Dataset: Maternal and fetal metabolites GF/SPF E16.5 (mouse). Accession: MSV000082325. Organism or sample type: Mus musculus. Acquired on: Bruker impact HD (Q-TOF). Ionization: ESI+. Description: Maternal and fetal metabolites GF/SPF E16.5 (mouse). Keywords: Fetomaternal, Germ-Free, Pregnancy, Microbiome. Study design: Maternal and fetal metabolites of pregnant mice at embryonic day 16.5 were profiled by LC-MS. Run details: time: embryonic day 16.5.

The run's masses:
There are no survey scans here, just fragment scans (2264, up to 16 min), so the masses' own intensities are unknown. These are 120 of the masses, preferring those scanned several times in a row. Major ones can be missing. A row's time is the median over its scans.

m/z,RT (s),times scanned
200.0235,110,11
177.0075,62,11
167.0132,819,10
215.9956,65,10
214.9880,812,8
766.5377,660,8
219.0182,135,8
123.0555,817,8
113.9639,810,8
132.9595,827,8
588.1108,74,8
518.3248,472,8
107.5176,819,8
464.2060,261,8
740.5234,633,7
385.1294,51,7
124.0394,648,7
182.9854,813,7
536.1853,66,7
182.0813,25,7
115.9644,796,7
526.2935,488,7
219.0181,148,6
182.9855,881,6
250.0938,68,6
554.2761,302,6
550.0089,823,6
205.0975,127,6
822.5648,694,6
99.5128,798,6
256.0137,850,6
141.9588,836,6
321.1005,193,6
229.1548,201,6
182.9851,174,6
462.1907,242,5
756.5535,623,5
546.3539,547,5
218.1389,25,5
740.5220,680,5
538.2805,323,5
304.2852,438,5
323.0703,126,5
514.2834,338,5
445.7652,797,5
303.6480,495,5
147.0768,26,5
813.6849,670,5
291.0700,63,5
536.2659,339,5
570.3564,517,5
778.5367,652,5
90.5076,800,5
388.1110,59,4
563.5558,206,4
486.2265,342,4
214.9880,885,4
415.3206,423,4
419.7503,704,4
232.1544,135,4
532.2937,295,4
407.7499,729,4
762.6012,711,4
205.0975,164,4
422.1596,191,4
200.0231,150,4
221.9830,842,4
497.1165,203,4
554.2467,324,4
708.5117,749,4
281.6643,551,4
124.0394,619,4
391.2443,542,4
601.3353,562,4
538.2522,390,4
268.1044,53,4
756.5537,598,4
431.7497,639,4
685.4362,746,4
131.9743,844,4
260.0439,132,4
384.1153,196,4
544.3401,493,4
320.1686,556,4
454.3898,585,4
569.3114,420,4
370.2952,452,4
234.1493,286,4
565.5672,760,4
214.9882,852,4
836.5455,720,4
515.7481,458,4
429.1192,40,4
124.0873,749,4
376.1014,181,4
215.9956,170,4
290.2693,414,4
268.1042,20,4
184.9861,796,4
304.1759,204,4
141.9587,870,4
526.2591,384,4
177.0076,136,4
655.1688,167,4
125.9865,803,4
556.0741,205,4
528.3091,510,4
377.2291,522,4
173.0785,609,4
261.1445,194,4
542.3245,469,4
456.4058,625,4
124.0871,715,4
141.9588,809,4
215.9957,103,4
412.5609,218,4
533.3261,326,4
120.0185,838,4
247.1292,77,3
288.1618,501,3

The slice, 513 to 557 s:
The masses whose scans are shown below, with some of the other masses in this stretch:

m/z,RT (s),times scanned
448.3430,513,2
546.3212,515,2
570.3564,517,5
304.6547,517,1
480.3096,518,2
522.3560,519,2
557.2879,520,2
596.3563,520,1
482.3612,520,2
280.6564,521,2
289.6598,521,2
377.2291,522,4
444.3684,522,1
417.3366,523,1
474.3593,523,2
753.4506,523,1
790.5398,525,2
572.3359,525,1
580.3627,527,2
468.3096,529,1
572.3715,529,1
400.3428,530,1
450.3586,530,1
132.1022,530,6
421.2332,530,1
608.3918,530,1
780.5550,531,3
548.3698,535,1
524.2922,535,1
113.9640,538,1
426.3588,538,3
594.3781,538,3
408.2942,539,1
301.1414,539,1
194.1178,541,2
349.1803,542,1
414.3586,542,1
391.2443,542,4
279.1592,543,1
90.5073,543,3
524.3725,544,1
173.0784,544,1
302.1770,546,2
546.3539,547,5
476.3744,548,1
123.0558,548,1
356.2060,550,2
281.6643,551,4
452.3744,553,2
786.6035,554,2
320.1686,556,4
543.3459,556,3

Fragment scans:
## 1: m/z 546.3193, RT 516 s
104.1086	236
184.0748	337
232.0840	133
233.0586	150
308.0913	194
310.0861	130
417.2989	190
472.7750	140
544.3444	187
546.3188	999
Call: Best ion formula, uncertain: C27H49NO8P+.

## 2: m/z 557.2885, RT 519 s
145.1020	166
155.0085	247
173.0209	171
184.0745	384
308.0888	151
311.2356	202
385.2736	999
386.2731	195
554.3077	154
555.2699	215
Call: Fragments with one fitting formula: 145.1020 C11H13+.

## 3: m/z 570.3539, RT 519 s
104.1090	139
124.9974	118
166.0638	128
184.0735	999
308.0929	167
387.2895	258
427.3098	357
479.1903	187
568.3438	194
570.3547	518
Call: Tentatively the lipid LPC 22:5 (C30H52NO7P, [M+H]+). Estimated probability 0.58.
Assigned peaks: 570.3547 C30H53NO7P+ precursor; 427.3098 C27H41NO3+•; 387.2895 C25H39O3+; 184.0735 C5H15NO4P+; 166.0638 C5H13NO3P+

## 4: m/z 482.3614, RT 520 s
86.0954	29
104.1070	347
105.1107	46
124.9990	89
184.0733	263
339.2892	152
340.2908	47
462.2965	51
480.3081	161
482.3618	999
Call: Probably LPC O-16:0, C24H52NO6P, as [M+H]+. A better scan would help confirm this. Estimated probability 0.71.
Assigned peaks: 482.3618 C24H53NO6P+ precursor; 339.2892 C21H39O3+; 184.0733 C5H15NO4P+; 124.9990 C2H6O4P+; 104.1070 C5H14NO+

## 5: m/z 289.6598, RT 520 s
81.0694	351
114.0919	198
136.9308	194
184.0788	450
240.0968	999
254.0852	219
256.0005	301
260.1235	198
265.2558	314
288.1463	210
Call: Fragments with one fitting formula: 81.0694 C6H9+.

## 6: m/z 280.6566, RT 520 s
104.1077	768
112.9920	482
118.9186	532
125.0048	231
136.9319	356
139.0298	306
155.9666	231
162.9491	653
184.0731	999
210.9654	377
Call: No confident match or formula.

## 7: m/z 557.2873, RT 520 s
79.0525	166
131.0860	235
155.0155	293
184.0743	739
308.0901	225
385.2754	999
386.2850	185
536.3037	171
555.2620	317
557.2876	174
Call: Fragments with one fitting formula: 131.0860 C10H11+.

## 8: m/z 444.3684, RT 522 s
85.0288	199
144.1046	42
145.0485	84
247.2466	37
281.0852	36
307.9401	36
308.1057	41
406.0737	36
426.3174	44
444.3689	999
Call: Best ion formula, uncertain: C25H50NO5+.

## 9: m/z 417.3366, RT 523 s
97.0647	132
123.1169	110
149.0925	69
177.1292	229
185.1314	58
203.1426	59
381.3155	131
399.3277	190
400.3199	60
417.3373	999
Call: Ion formula C27H45O3+; adduct and structure open.

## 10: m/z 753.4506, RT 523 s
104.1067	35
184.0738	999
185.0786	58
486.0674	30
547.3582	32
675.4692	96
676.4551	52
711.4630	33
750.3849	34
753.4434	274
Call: Ranked ion formulas (unconfirmed): C37H66N2NaO12+ 0.11.

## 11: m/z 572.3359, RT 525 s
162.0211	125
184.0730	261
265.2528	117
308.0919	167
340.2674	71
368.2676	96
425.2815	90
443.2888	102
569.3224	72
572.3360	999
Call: Unassigned.

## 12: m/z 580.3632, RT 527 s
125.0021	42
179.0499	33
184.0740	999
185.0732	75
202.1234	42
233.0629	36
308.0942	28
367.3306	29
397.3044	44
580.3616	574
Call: Tentatively the lipid PC 20:1;O (C28H55NO9P, [M]+). Estimated probability 0.70.
Assigned peaks: 580.3616 C28H55NO9P+ precursor; 202.1234 C13H16NO+; 184.0740 C5H15NO4P+

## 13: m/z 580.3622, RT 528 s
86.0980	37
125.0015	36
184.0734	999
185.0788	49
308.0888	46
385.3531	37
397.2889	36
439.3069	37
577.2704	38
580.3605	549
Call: Likely formula C28H54NO9P ([M+H]+, ion C28H55NO9P+). Estimated probability 0.85.
Assigned peaks: 580.3605 C28H55NO9P+ precursor; 308.0888 C11H19NO7P+; 184.0734 C5H15NO4P+

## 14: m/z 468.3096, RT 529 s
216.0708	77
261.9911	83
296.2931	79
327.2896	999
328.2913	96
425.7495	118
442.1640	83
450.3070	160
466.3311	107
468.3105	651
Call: Fragments are those of a lysophosphatidylethanolamine. Mass fits LPE 17:0, C22H46NO7P, as [M+H]+. Branching and the place of the chain on the backbone are not determined.
Assigned peaks: 468.3105 C22H47NO7P+ precursor; 327.2896 C20H39O3+

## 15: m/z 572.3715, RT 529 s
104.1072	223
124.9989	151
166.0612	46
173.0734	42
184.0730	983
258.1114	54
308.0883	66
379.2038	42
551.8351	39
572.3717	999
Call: [M+H]+ of LPC 22:4, C30H54NO7P (rule-based lipid annotation).
Assigned peaks: 572.3717 C30H55NO7P+ precursor; 308.0883 C11H19NO7P+; 184.0730 C5H15NO4P+; 124.9989 C2H6O4P+; 104.1072 C5H14NO+

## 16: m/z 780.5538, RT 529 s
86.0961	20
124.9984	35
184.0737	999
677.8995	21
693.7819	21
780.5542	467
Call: [M+H]+ of PC 36:5, C44H78NO8P (rule-based lipid annotation).
Assigned peaks: 780.5542 C44H79NO8P+ precursor; 184.0737 C5H15NO4P+

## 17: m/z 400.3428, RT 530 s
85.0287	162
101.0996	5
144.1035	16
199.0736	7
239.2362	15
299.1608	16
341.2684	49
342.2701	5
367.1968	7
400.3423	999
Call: Ion formula C23H46NO4+; adduct and structure open. Estimated probability 1.00. Class: Fatty Acyls.
Assigned peaks: 400.3423 C23H46NO4+ precursor; 341.2684 C20H37O4+ (loss of C3H9N); 239.2362 C16H31O+; 85.0287 C4H5O2+

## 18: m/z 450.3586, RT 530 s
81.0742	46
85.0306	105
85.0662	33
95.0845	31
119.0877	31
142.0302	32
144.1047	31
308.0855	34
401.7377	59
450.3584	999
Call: Best ion formula, uncertain: C27H48NO4+.

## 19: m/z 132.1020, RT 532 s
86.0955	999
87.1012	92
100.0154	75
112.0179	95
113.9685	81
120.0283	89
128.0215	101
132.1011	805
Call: Likely formula C6H13NO2 ([M+H]+, ion C6H14NO2+). Estimated probability 0.92. Class: Carboxylic acids and derivatives. A better scan would help confirm this.
Structure candidates for C6H13NO2 [M+H]+, most likely first: 0.10 Leucine, CC(C)CC(N)C(=O)O; 0.04 Isoleucine, CCC(C)C(N)C(=O)O; 0.86 something else
Assigned peaks: 132.1011 C6H14NO2+ precursor; 86.0955 C5H12N+ (loss of CH2O2)

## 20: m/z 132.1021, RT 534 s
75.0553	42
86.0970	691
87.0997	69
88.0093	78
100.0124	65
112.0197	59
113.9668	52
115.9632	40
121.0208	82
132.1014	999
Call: [M+H]+ of C6H13NO2; a weak lead is Leucine, CC(C)CC(N)C(=O)O or something close to it. A better scan would help confirm this. Estimated probability 0.59.
Assigned peaks: 132.1014 C6H14NO2+ precursor; 86.0970 C5H12N+ (loss of CH2O2)

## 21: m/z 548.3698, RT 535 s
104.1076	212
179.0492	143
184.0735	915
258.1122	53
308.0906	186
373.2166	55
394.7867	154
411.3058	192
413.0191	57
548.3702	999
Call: [M+H]+ of LPC 20:2, C28H54NO7P (rule-based lipid annotation).
Assigned peaks: 548.3702 C28H55NO7P+ precursor; 308.0906 C11H19NO7P+; 258.1122 C15H16NO3+; 184.0735 C5H15NO4P+; 179.0492 C13H7O+; 104.1076 C5H14NO+

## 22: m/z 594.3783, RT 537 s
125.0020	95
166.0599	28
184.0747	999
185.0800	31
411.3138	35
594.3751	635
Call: Best ion formula, uncertain: C29H57NO9P+. A better scan would help confirm this.

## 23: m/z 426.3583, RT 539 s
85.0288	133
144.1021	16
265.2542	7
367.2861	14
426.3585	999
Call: Ion formula C25H48NO4+; adduct and structure open. Estimated probability 1.00.
Assigned peaks: 426.3585 C25H48NO4+ precursor; 367.2861 C22H39O4+ (loss of C3H9N); 144.1021 C7H14NO2+; 85.0288 C4H5O2+

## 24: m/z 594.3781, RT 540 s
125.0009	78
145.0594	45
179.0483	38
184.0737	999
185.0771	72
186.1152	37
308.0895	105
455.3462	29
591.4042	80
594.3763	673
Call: Tentatively the lipid PC 21:1;O (C29H56NO9P, [M+H]+). Estimated probability 0.62.
Assigned peaks: 594.3763 C29H57NO9P+ precursor; 308.0895 C11H19NO7P+; 184.0737 C5H15NO4P+

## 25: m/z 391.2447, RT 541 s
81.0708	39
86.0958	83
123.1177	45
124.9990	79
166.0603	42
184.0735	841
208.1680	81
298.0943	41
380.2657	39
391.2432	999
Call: Fragments with one fitting formula: 166.0603 C7H8N3O2+, 86.0958 C5H12N+.

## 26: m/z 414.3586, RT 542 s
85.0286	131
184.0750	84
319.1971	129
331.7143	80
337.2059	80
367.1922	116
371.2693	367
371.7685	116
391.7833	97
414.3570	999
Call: Best ion formula, uncertain: C24H48NO4+.

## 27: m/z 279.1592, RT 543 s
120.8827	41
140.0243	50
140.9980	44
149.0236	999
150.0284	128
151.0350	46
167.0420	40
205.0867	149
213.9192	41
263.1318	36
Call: [M+H]+ of C16H22O4; a weak lead is Dibutyl phthalate, CCCCOC(=O)c1ccccc1C(=O)OCCCC or something close to it. Estimated probability 0.56.
Structure candidates for C16H22O4 [M+H]+, most likely first: 0.36 Dibutyl phthalate, CCCCOC(=O)c1ccccc1C(=O)OCCCC; 0.13 Butyl isobutyl phthalate, CCCCOC(=O)c1ccccc1C(=O)OCC(C)C; 0.09 Diisobutyl phthalate, CC(C)COC(=O)c1ccccc1C(=O)OCC(C)C; 0.05 Octyl hydrogen phthalate, CCCCCCCCOC(=O)c1ccccc1C(=O)O; 0.37 something else
Assigned peaks: 205.0867 C12H13O3+ (loss of C4H10O); 149.0236 C8H5O3+

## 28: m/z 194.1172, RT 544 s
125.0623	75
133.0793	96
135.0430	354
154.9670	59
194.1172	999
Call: Ion formula C11H16NO2+; adduct and structure open. A better scan would help confirm this.

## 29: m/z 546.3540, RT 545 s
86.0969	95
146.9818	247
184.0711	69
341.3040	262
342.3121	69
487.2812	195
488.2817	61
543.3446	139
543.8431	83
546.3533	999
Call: Probably LPC 18:0, C26H54NO7P, as [M+Na]+. Estimated probability 0.74.
Assigned peaks: 546.3533 C26H54NNaO7P+ precursor; 487.2812 C23H45NaO7P+ (loss of C3H9N); 341.3040 C21H41O3+; 146.9818 C2H5NaO4P+; 86.0969 C5H12N+

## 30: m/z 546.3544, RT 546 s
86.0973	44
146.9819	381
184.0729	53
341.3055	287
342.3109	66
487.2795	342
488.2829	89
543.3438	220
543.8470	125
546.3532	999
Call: Probably LPC 18:0, C26H54NO7P, as [M+Na]+. Estimated probability 0.75.
Assigned peaks: 546.3532 C26H54NNaO7P+ precursor; 487.2795 C23H45NaO7P+ (loss of C3H9N); 341.3055 C21H41O3+; 146.9819 C2H5NaO4P+; 86.0973 C5H12N+

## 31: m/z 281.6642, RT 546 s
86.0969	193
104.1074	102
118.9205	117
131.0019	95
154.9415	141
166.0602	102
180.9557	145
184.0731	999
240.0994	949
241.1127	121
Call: Unknown.

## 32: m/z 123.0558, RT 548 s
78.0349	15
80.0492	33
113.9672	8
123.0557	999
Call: [M+H]+ of C6H6N2O, probably Nicotinamide, NC(=O)c1cccnc1. Estimated probability 0.71.
Structure candidates for C6H6N2O [M+H]+, most likely first: 0.71 Nicotinamide, NC(=O)c1cccnc1; 0.29 something else
Assigned peaks: 123.0557 C6H7N2O+ precursor; 80.0492 C5H6N+ (loss of HNCO)

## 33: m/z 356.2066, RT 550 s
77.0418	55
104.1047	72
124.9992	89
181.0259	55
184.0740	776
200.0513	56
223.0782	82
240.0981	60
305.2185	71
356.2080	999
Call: Ranked ion formulas (unconfirmed): C18H30NO6+ 0.22.

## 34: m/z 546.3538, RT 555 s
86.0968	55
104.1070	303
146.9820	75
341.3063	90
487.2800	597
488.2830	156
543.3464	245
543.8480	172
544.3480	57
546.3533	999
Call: Probably LPC 18:0, C26H54NO7P, as [M+Na]+. Estimated probability 0.86.
Assigned peaks: 546.3533 C26H54NNaO7P+ precursor; 487.2800 C23H45NaO7P+ (loss of C3H9N); 341.3063 C21H41O3+; 146.9820 C2H5NaO4P+; 104.1070 C5H14NO+; 86.0968 C5H12N+

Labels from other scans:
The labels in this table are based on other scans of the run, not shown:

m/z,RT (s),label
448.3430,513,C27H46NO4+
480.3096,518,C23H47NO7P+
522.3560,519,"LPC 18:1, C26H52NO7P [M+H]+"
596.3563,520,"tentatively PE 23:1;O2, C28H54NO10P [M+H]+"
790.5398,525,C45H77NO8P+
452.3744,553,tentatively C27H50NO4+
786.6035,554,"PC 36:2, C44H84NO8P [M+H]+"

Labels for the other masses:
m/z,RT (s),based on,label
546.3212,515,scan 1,tentatively C27H49NO8P+
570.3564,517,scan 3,"tentatively LPC 22:5, C30H52NO7P [M+H]+"
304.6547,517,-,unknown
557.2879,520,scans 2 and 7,unknown
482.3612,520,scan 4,"likely LPC O-16:0, C24H52NO6P [M+H]+"
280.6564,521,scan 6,unknown
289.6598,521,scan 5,unknown
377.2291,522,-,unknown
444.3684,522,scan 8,tentatively C25H50NO5+
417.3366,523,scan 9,probably C27H45O3+
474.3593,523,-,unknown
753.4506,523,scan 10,unknown
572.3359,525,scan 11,unknown
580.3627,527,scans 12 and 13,"tentatively PC 20:1;O, C28H55NO9P [M]+"
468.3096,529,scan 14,"LPE 17:0, C22H46NO7P [M+H]+"
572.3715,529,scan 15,"LPC 22:4, C30H54NO7P [M+H]+"
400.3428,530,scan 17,C23H46NO4+
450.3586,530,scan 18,tentatively C27H48NO4+
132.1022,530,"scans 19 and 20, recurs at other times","tentatively Leucine or an isomer, C6H13NO2 [M+H]+ (perhaps background, or a peak's tail)"
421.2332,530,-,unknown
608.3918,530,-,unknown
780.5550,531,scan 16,"PC 36:5, C44H78NO8P [M+H]+"
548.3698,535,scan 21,"LPC 20:2, C28H54NO7P [M+H]+"
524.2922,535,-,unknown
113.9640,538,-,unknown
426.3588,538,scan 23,C25H48NO4+
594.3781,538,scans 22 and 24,"tentatively PC 21:1;O, C29H56NO9P [M+H]+"
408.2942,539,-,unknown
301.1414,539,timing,"probably [M+Na]+ of the molecule that gives 279.1592 (tentatively Dibutyl phthalate or an isomer), usually a lab contaminant"
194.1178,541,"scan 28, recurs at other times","probably C11H16NO2+ (perhaps background, or a peak's tail)"
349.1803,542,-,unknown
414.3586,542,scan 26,tentatively C24H48NO4+
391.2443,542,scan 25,unknown
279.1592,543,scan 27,"tentatively Dibutyl phthalate or an isomer, C16H22O4 [M+H]+, usually a lab contaminant"
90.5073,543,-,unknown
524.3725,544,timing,probably [M+H]+ of the molecule that gives 546.3539 (likely LPC 18:0)
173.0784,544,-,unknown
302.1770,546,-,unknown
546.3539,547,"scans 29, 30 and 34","likely LPC 18:0, C26H54NO7P [M+Na]+"
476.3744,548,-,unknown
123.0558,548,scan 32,"likely Nicotinamide, C6H6N2O [M+H]+"
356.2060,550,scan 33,unknown
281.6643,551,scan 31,unknown
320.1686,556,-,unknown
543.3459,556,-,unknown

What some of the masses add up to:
- At 543 s, 2 masses probably come from one molecule, tentatively Dibutyl phthalate or an isomer (C16H22O4), usually a lab contaminant: 279.1592 [M+H]+ and 301.1414 [M+Na]+.
- At 547 s, 2 masses probably come from one molecule, likely LPC 18:0 (C26H54NO7P): 546.3539 [M+Na]+ and 524.3725 [M+H]+.